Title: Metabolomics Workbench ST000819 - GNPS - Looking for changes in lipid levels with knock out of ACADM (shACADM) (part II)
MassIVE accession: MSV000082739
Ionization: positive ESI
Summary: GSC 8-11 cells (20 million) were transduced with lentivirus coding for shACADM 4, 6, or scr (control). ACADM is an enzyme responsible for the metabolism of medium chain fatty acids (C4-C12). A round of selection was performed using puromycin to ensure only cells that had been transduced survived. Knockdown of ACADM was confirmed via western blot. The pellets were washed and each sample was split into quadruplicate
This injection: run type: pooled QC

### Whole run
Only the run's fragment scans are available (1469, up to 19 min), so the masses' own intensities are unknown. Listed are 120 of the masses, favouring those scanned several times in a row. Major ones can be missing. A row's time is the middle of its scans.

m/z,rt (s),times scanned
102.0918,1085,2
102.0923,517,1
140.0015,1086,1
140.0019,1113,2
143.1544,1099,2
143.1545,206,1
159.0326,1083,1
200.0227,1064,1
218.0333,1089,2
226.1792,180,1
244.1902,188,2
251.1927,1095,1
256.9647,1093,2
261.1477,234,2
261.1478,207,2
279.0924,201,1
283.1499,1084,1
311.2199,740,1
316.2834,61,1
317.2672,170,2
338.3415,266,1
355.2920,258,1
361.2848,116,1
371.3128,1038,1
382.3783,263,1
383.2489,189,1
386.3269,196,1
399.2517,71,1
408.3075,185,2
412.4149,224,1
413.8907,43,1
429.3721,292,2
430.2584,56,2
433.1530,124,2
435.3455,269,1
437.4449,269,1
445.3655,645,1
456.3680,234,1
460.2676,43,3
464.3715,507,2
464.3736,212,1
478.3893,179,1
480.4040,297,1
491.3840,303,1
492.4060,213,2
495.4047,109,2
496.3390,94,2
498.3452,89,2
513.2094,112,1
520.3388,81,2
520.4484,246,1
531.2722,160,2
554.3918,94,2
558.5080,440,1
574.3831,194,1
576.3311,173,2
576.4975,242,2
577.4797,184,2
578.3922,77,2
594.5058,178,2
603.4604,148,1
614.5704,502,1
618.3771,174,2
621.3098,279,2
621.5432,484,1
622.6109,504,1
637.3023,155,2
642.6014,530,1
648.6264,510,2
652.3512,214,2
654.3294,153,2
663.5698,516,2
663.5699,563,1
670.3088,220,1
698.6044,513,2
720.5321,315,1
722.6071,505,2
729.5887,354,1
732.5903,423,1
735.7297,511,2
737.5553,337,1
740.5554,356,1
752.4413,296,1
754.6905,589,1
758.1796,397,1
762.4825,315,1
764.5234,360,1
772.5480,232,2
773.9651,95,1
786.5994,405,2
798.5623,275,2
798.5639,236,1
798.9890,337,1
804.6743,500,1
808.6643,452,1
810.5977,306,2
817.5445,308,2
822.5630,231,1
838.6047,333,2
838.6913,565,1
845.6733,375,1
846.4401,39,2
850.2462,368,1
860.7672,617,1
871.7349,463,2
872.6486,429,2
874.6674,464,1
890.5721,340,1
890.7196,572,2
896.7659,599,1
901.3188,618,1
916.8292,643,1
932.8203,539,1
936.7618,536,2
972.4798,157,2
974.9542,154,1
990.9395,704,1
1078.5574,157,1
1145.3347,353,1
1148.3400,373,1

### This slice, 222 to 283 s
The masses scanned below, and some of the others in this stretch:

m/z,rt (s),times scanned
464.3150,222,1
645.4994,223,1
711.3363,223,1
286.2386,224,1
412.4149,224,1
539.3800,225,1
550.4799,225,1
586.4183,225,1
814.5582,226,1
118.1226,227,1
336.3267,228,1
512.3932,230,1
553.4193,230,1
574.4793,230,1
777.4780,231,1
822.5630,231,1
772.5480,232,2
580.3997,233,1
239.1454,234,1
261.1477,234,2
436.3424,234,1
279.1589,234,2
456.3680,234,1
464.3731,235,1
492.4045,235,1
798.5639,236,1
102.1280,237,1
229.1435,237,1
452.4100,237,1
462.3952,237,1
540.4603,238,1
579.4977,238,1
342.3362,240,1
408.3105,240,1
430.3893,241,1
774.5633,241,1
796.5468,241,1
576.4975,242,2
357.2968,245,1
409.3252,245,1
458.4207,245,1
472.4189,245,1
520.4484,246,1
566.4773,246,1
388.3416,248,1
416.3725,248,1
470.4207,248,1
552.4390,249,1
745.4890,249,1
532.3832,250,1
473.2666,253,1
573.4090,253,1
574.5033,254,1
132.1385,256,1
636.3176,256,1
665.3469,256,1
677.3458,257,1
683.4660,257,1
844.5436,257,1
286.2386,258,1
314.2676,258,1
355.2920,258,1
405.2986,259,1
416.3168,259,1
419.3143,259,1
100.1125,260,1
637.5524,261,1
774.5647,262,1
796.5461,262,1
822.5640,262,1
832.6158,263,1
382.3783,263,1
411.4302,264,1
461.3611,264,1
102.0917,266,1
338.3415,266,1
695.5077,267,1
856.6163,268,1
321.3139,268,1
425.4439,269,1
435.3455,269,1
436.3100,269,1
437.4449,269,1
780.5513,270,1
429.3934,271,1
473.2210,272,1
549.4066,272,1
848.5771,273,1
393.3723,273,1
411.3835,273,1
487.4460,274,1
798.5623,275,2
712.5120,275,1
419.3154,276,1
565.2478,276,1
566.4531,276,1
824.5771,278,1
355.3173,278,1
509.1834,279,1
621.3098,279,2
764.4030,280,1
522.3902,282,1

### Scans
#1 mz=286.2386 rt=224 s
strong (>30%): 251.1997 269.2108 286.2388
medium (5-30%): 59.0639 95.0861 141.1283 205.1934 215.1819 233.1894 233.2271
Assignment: Ion formula probably C16H32NO3+.
Peak assignments:
  95.0861 = C7H11+ (loss of C9H21NO3)
  141.1283 = C9H17O+ (loss of C7H15NO2)
  233.1894 = C16H25O+ (loss of 2 H2O + NH3)
  251.1997 = C16H27O2+ (loss of H2O + NH3)
  269.2108 = C16H29O3+ (loss of NH3)
  286.2388 = C16H32NO3+ precursor

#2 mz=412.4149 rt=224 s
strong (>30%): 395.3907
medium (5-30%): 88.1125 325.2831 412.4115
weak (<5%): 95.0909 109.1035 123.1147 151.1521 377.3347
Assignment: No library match. Ranked ion formulas (unconfirmed): C26H54NO2+ 0.86. The first would be C26H53NO2 as [M+H]+. Under C26H54NO2+: fragment formulas: 395.3907 C26H51O2+, 88.1125 C5H14N+. Neutral losses: NH3 to 395.3907.

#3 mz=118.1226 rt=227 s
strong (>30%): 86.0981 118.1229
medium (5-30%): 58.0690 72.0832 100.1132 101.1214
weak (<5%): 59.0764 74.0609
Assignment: Ion formula probably C6H16NO+. This spectrum alone may not be enough to confirm it. Some main peaks are unassigned, so the spectrum may be mixed.

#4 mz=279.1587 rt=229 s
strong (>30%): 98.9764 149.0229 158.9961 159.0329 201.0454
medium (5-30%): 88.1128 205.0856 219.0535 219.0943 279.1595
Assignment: Reads as calcium adduct ion (CaC10H27N2O4+).

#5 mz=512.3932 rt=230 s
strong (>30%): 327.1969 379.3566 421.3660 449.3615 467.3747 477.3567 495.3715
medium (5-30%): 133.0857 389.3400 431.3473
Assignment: Ion formula probably C29H54NO6+.
Peak assignments:
  379.3566 = C25H47O2+ (loss of C4H7NO4)
  389.3400 = C26H45O2+ (loss of C3H9NO4)
  421.3660 = C27H49O3+ (loss of C2H5NO3)
  449.3615 = C28H49O4+ (loss of CH5NO2)
  467.3747 = C28H51O5+ (loss of CH3NO)
  477.3567 = C29H49O5+ (loss of H2O + NH3)

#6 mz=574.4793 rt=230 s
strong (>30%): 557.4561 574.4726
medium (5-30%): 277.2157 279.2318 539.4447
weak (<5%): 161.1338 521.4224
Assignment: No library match. Ranked ion formulas (unconfirmed): C34H65NNaO4+ 0.14. Neutral losses: NH3 to 557.4561, H2O + NH3 to 539.4447.

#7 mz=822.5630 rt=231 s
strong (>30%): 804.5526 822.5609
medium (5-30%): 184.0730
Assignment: Probably PC 38:6;O, C46H80NO9P, as [M+H]+.
Peak assignments:
  184.0730 = C5H15NO4P+
  804.5526 = C46H79NO8P+ (loss of H2O)
  822.5609 = C46H81NO9P+ precursor

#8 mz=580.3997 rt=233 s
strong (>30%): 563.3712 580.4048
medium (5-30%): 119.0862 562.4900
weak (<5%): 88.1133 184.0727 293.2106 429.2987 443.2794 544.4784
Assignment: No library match. Ranked ion formulas (unconfirmed): C36H54NO5+ 0.56. The first would be C36H50O5 as [M+NH4]+. Under C36H54NO5+: assigned ions: 563.3712 C36H51O5+, 443.2794 C27H39O5+, 429.2987 C27H41O4+, 119.0862 C9H11+.

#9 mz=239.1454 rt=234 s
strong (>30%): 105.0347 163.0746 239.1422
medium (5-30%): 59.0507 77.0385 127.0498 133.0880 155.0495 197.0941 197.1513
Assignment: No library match. Formula: undetermined. Low-mass fragments fit 77.0385 C6H5+.

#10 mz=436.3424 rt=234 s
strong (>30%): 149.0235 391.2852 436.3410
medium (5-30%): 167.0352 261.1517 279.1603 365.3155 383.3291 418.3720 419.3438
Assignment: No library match. Formula: undetermined. Neutral losses: C2H7N to 391.2852.

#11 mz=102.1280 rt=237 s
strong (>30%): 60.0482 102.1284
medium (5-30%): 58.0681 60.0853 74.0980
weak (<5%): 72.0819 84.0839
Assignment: Ion formula probably C6H16N+.

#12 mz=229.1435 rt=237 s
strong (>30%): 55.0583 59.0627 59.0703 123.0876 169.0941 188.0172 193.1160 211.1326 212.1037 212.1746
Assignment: Ion formula probably C12H21O4+. This spectrum alone may not be enough to confirm it.

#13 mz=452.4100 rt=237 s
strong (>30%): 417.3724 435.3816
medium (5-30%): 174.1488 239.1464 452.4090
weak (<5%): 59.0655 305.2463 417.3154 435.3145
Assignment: Ion C28H54NO3+, likely [M+NH4]+ of C28H50O3; structure open.
Structure candidates for C28H50O3 [M+NH4]+, most likely first:
  15-(5-nonylfuran-2-yl)pentadecanoic acid, CCCCCCCCCc1ccc(CCCCCCCCCCCCCCC(=O)O)o1: 0.40
  not listed: 0.60
Peak assignments:
  174.1488 = C9H20NO2+
  417.3724 = C28H49O2+ (loss of H2O + NH3)
  435.3816 = C28H51O3+ (loss of NH3)
  452.4090 = C28H54NO3+ precursor

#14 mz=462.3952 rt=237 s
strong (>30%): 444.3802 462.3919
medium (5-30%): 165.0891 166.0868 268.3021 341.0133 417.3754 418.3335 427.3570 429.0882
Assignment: Ion formula probably C29H52NO3+. A better scan would help confirm this.

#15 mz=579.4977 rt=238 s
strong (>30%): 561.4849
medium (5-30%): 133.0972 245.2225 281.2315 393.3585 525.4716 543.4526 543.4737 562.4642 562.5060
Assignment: Ion formula probably C36H67O5+.
Peak assignments:
  561.4849 = C36H65O4+ (loss of H2O)

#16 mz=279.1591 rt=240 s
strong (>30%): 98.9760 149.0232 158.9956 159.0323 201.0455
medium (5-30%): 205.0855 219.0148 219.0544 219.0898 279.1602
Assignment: Reads as calcium adduct ion (CaC10H27N2O4+).

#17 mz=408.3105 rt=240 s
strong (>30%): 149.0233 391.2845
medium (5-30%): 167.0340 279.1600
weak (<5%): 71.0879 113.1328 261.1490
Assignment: Ion C24H42NO4+, likely [M+NH4]+ of C24H38O4; structure open. Class: Benzene and substituted derivatives.
Peak assignments:
  149.0233 = C8H5O3+
  167.0340 = C8H7O4+
  279.1600 = C16H23O4+ (loss of C8H19N)
  391.2845 = C24H39O4+ (loss of NH3)

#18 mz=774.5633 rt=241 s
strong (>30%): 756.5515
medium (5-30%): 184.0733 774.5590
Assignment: Probably PC 34:2;O, C42H80NO9P, as [M+H]+.
Peak assignments:
  184.0733 = C5H15NO4P+
  756.5515 = C42H79NO8P+ (loss of H2O)
  774.5590 = C42H81NO9P+ precursor

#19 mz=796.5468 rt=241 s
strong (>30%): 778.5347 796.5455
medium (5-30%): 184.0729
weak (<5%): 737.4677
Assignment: Appears at about the same time as scan 18, and the two masses fit one molecule, C42H80NO9P, as [M+H]+ there and [M+Na]+ here. A weak lead: PC 34:2;O, C42H80NO9P, [M+Na]+. Another ion of the same compound would help confirm this.
Peak assignments:
  778.5347 = C42H78NNaO8P+ (loss of H2O)
  796.5455 = C42H80NNaO9P+ precursor

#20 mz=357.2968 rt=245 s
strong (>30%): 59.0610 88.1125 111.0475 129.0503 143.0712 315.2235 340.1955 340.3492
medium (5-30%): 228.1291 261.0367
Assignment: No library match. Formula: undetermined. Low-mass fragments fit 143.0712 C7H11O3+, 88.1125 C5H14N+, 59.0610 C2H7N2+.

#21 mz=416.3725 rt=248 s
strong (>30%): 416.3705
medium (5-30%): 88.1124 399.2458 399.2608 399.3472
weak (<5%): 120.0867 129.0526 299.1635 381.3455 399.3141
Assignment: Ion formula probably C24H50NO4+.

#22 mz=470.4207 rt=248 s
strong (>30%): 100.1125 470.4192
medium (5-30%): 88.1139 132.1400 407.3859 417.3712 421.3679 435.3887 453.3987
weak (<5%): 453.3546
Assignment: Ion formula probably C28H56NO4+.
Peak assignments:
  100.1125 = C6H14N+
  407.3859 = C27H51O2+ (loss of CH5NO2)
  417.3712 = C28H49O2+ (loss of 2 H2O + NH3)
  421.3679 = C27H49O3+
  470.4192 = C28H56NO4+ precursor

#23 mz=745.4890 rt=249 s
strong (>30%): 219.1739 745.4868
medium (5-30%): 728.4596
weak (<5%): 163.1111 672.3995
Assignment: Tentatively CC(C)(C)c1cc(Cn2c(=O)n(Cc3cc(C(C)(C)C)c(O)c(C(C)(C)C)c3)c(=O)n(Cc3cc(C(C)(C)C)c(O)c(C(C)(C)C)c3)c2=O)ccc1O (C44H61N3O6, [M+NH4]+). Class: Benzene and substituted derivatives.
Structure candidates for C44H61N3O6 [M+NH4]+, most likely first:
  CC(C)(C)c1cc(Cn2c(=O)n(Cc3cc(C(C)(C)C)c(O)c(C(C)(C)C)c3)c(=O)n(Cc3cc(C(C)(C)C)c(O)c(C(C)(C)C)c3)c2=O)ccc1O: 0.67
  not listed: 0.33
Peak assignments:
  163.1111 = C11H15O+
  219.1739 = C15H23O+
  728.4596 = C44H62N3O6+ (loss of NH3)
  745.4868 = C44H65N4O6+ precursor

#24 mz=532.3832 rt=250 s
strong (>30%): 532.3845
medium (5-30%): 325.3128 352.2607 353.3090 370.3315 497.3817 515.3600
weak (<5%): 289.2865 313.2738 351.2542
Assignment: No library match. Formula: undetermined. Neutral losses: NH3 to 515.3600, C6H10O5 to 370.3315.

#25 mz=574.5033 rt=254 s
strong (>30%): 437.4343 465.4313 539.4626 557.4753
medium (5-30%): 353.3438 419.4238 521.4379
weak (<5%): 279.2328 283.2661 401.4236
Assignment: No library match. Ranked ion formulas (unconfirmed): C33H68NO6+ 0.88. Under C33H68NO6+: fragments: 557.4753 C33H65O6+, 465.4313 C30H57O3+, 437.4343 C29H57O2+, 279.2328 C18H31O2+.

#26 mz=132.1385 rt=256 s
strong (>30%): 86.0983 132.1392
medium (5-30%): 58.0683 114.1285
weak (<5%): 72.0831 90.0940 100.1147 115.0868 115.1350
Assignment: Ion formula probably C7H18NO+. This spectrum alone may not be enough to confirm it.

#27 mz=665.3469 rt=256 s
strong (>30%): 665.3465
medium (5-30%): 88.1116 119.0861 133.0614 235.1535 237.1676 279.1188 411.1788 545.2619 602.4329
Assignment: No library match. Formula: undetermined. Low-mass fragments fit 119.0861 C9H11+, 88.1116 C5H14N+.

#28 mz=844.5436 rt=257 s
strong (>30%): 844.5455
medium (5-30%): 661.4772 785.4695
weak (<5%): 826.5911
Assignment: Probably PC 38:6;O, C46H80NO9P, as [M+Na]+.
Peak assignments:
  785.4695 = C43H71NaO9P+ (loss of C3H9N)
  844.5455 = C46H80NNaO9P+ precursor

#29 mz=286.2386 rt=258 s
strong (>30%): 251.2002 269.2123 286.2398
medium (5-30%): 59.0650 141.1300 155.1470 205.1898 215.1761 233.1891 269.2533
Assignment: Ion formula probably C16H32NO3+.
Peak assignments:
  233.1891 = C16H25O+ (loss of 2 H2O + NH3)
  251.2002 = C16H27O2+ (loss of H2O + NH3)
  269.2123 = C16H29O3+ (loss of NH3)
  286.2398 = C16H32NO3+ precursor

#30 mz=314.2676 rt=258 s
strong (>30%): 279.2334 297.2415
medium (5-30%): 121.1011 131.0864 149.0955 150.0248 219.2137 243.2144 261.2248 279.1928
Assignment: Ion C18H36NO3+, likely [M+NH4]+ of C18H32O3; structure open.
Peak assignments:
  121.1011 = C9H13+
  131.0864 = C10H11+
  149.0955 = C10H13O+
  279.2334 = C18H31O2+ (loss of H2O + NH3)
  297.2415 = C18H33O3+ (loss of NH3)

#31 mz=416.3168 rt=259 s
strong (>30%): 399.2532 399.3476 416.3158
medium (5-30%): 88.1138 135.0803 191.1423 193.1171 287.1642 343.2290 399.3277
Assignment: Ion formula probably C26H42NO3+. A better scan would help confirm this.

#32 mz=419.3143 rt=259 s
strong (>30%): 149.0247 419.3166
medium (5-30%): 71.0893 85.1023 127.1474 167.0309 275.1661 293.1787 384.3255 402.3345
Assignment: Ion C26H43O4+, likely [M+H]+ of C26H42O4; structure open.

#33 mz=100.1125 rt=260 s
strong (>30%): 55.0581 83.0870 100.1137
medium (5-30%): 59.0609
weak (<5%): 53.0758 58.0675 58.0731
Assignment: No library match. Formula: undetermined. Neutral losses: NH3 to 83.0870.

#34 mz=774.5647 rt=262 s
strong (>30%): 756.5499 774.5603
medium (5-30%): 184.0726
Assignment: Probably PC 34:2;O, C42H80NO9P, as [M+H]+.
Peak assignments:
  184.0726 = C5H15NO4P+
  756.5499 = C42H79NO8P+ (loss of H2O)
  774.5603 = C42H81NO9P+ precursor

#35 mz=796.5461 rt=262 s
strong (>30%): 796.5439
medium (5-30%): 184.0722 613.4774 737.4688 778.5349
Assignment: Comes out with scan 34, and the two masses fit one molecule, C42H80NO9P, as [M+H]+ there and [M+Na]+ here. A weak lead: PC 34:2;O, C42H80NO9P, [M+Na]+. Another ion of the same compound would help confirm this.
Peak assignments:
  737.4688 = C39H71NaO9P+ (loss of C3H9N)
  778.5349 = C42H78NNaO8P+ (loss of H2O)
  796.5439 = C42H80NNaO9P+ precursor

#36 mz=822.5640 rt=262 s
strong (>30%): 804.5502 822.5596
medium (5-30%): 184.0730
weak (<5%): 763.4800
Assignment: Appears at about the same time as scan 28, and together they fit one molecule, C46H80NO9P, as [M+Na]+ there and [M+H]+ here. Probably PC 38:6;O, C46H80NO9P, as [M+H]+.
Peak assignments:
  184.0730 = C5H15NO4P+
  804.5502 = C46H79NO8P+ (loss of H2O)
  822.5596 = C46H81NO9P+ precursor

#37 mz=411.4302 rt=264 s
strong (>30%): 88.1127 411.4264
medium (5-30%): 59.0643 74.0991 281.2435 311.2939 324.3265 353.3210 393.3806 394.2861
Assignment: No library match. Ranked ion formulas (unconfirmed): C26H55N2O+ 0.11. Low-mass fragments fit 88.1127 C5H14N+.

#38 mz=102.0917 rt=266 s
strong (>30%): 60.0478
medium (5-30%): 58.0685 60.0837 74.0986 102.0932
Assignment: Ion formula probably C5H12NO+. Some main peaks are unassigned, so the spectrum may be mixed.

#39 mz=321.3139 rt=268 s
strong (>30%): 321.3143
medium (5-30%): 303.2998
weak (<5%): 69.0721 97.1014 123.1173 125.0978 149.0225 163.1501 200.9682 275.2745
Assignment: Ion formula C22H41O+; adduct and structure open. Another ion of the same compound would help confirm this.

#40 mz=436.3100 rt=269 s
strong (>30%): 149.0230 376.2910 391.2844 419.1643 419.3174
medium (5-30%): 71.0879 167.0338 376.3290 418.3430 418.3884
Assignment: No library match. Formula: undetermined. Neutral losses: C2H4O2 to 376.2910.

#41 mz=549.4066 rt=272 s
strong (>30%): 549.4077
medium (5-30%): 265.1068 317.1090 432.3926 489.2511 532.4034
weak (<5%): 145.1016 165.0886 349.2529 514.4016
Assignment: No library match. Formula: undetermined. Low-mass fragments fit 145.1016 C11H13+.

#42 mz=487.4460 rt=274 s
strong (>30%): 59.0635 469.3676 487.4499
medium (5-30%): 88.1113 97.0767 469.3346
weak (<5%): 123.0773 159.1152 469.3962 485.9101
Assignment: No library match. Formula: undetermined. Low-mass fragments fit 97.0767 C5H9N2+, 88.1113 C5H14N+.

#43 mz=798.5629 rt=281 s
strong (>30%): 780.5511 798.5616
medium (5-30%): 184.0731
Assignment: Ion C44H81NO9P+, likely [M+H]+ of C44H80NO9P; structure open.
Peak assignments:
  184.0731 = C5H15NO4P+
  780.5511 = C44H79NO8P+ (loss of H2O)
  798.5616 = C44H81NO9P+ precursor

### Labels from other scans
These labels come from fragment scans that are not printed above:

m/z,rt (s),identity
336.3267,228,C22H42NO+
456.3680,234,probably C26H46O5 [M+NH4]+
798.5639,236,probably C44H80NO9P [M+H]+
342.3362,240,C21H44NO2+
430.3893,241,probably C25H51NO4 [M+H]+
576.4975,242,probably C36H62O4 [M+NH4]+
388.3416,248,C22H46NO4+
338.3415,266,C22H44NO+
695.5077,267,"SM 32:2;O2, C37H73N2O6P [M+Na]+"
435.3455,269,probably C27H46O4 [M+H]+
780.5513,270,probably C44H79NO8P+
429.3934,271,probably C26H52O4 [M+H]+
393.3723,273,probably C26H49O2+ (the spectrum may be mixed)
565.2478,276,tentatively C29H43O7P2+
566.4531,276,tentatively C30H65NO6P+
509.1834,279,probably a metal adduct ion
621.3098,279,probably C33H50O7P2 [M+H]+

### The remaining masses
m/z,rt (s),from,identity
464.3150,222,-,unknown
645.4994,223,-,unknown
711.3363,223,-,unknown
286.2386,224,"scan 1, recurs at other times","tentatively C16H32NO3+ (perhaps background, or a peak's tail)"
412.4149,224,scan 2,unknown
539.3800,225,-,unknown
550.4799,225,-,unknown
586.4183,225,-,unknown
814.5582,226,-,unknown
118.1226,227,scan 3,tentatively C6H16NO+ (the spectrum may be mixed)
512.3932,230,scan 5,tentatively C29H54NO6+
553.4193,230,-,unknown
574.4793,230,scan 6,unknown
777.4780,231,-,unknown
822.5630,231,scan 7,"likely PC 38:6;O, C46H80NO9P [M+H]+"
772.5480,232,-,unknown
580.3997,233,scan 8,unknown
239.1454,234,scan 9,unknown
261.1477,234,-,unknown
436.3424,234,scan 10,unknown
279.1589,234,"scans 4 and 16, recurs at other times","probably a calcium adduct ion (perhaps background, or a peak's tail)"
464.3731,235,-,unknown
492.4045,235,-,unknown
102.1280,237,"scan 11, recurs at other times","tentatively C6H16N+ (perhaps background, or a peak's tail)"
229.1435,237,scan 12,tentatively C12H21O4+
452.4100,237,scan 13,probably C28H50O3 [M+NH4]+
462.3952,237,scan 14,tentatively C29H52NO3+
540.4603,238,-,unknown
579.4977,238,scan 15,tentatively C36H67O5+
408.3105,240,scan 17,probably C24H38O4 [M+NH4]+
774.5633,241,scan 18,"likely PC 34:2;O, C42H80NO9P [M+H]+"
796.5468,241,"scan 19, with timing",probably [M+Na]+ of the molecule that gives 774.5633 (likely PC 34:2;O)
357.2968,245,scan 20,unknown
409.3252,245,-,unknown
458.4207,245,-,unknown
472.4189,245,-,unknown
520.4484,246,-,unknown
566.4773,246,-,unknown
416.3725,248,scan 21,tentatively C24H50NO4+
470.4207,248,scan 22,tentatively C28H56NO4+
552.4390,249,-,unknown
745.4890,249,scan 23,"tentatively CC(C)(C)c1cc(Cn2c(=O)n(Cc3cc(C(C)(C)C)c(O)c(C(C)(C)C)c3)c(=O)n(Cc3cc(C(C)(C)C)c(O)c(C(C)(C)C)c3)c2=O)ccc1O, C44H61N3O6 [M+NH4]+, usually a lab contaminant"
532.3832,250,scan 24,unknown
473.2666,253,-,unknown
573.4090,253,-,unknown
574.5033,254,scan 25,unknown
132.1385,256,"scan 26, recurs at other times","tentatively C7H18NO+ (perhaps background, or a peak's tail)"
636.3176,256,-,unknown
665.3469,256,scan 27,unknown
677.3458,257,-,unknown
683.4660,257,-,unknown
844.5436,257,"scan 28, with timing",probably [M+Na]+ of the molecule that gives 822.5640 (likely PC 38:6;O)
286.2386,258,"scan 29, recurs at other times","tentatively C16H32NO3+ (perhaps background, or a peak's tail)"
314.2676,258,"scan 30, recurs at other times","probably C18H32O3 [M+NH4]+ (perhaps background, or a peak's tail)"
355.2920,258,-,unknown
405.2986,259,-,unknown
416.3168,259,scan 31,tentatively C26H42NO3+
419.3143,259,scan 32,probably C26H42O4 [M+H]+
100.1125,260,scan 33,unknown
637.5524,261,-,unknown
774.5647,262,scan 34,"likely PC 34:2;O, C42H80NO9P [M+H]+"
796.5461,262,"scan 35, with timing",probably [M+Na]+ of the molecule that gives 774.5647 (likely PC 34:2;O)
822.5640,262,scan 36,"likely PC 38:6;O, C46H80NO9P [M+H]+"
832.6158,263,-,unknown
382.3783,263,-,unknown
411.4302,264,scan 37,unknown
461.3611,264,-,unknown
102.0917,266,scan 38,tentatively C5H12NO+ (the spectrum may be mixed)
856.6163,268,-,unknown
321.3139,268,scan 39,probably C22H41O+
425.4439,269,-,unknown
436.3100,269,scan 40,unknown
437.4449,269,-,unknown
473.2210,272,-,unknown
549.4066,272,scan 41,unknown
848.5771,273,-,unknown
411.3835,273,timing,probably [M+H-H2O]+ of the molecule that gives 429.3934 (C26H52O4)
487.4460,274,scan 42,unknown
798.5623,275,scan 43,probably C44H80NO9P [M+H]+
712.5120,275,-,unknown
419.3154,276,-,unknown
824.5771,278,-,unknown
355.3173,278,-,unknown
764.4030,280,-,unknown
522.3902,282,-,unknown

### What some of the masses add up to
- At 241 s, 2 masses probably come from one molecule, likely PC 34:2;O (C42H80NO9P): 774.5633 [M+H]+ and 796.5468 [M+Na]+.
- At 262 s, 2 masses probably come from one molecule, likely PC 34:2;O (C42H80NO9P): 774.5647 [M+H]+ and 796.5461 [M+Na]+.
- At 262 s, 2 masses probably come from one molecule, likely PC 38:6;O (C46H80NO9P): 822.5640 [M+H]+ and 844.5436 [M+Na]+.
- At 271 s, 2 masses probably come from one molecule, C26H52O4: 429.3934 [M+H]+ and 411.3835 [M+H-H2O]+.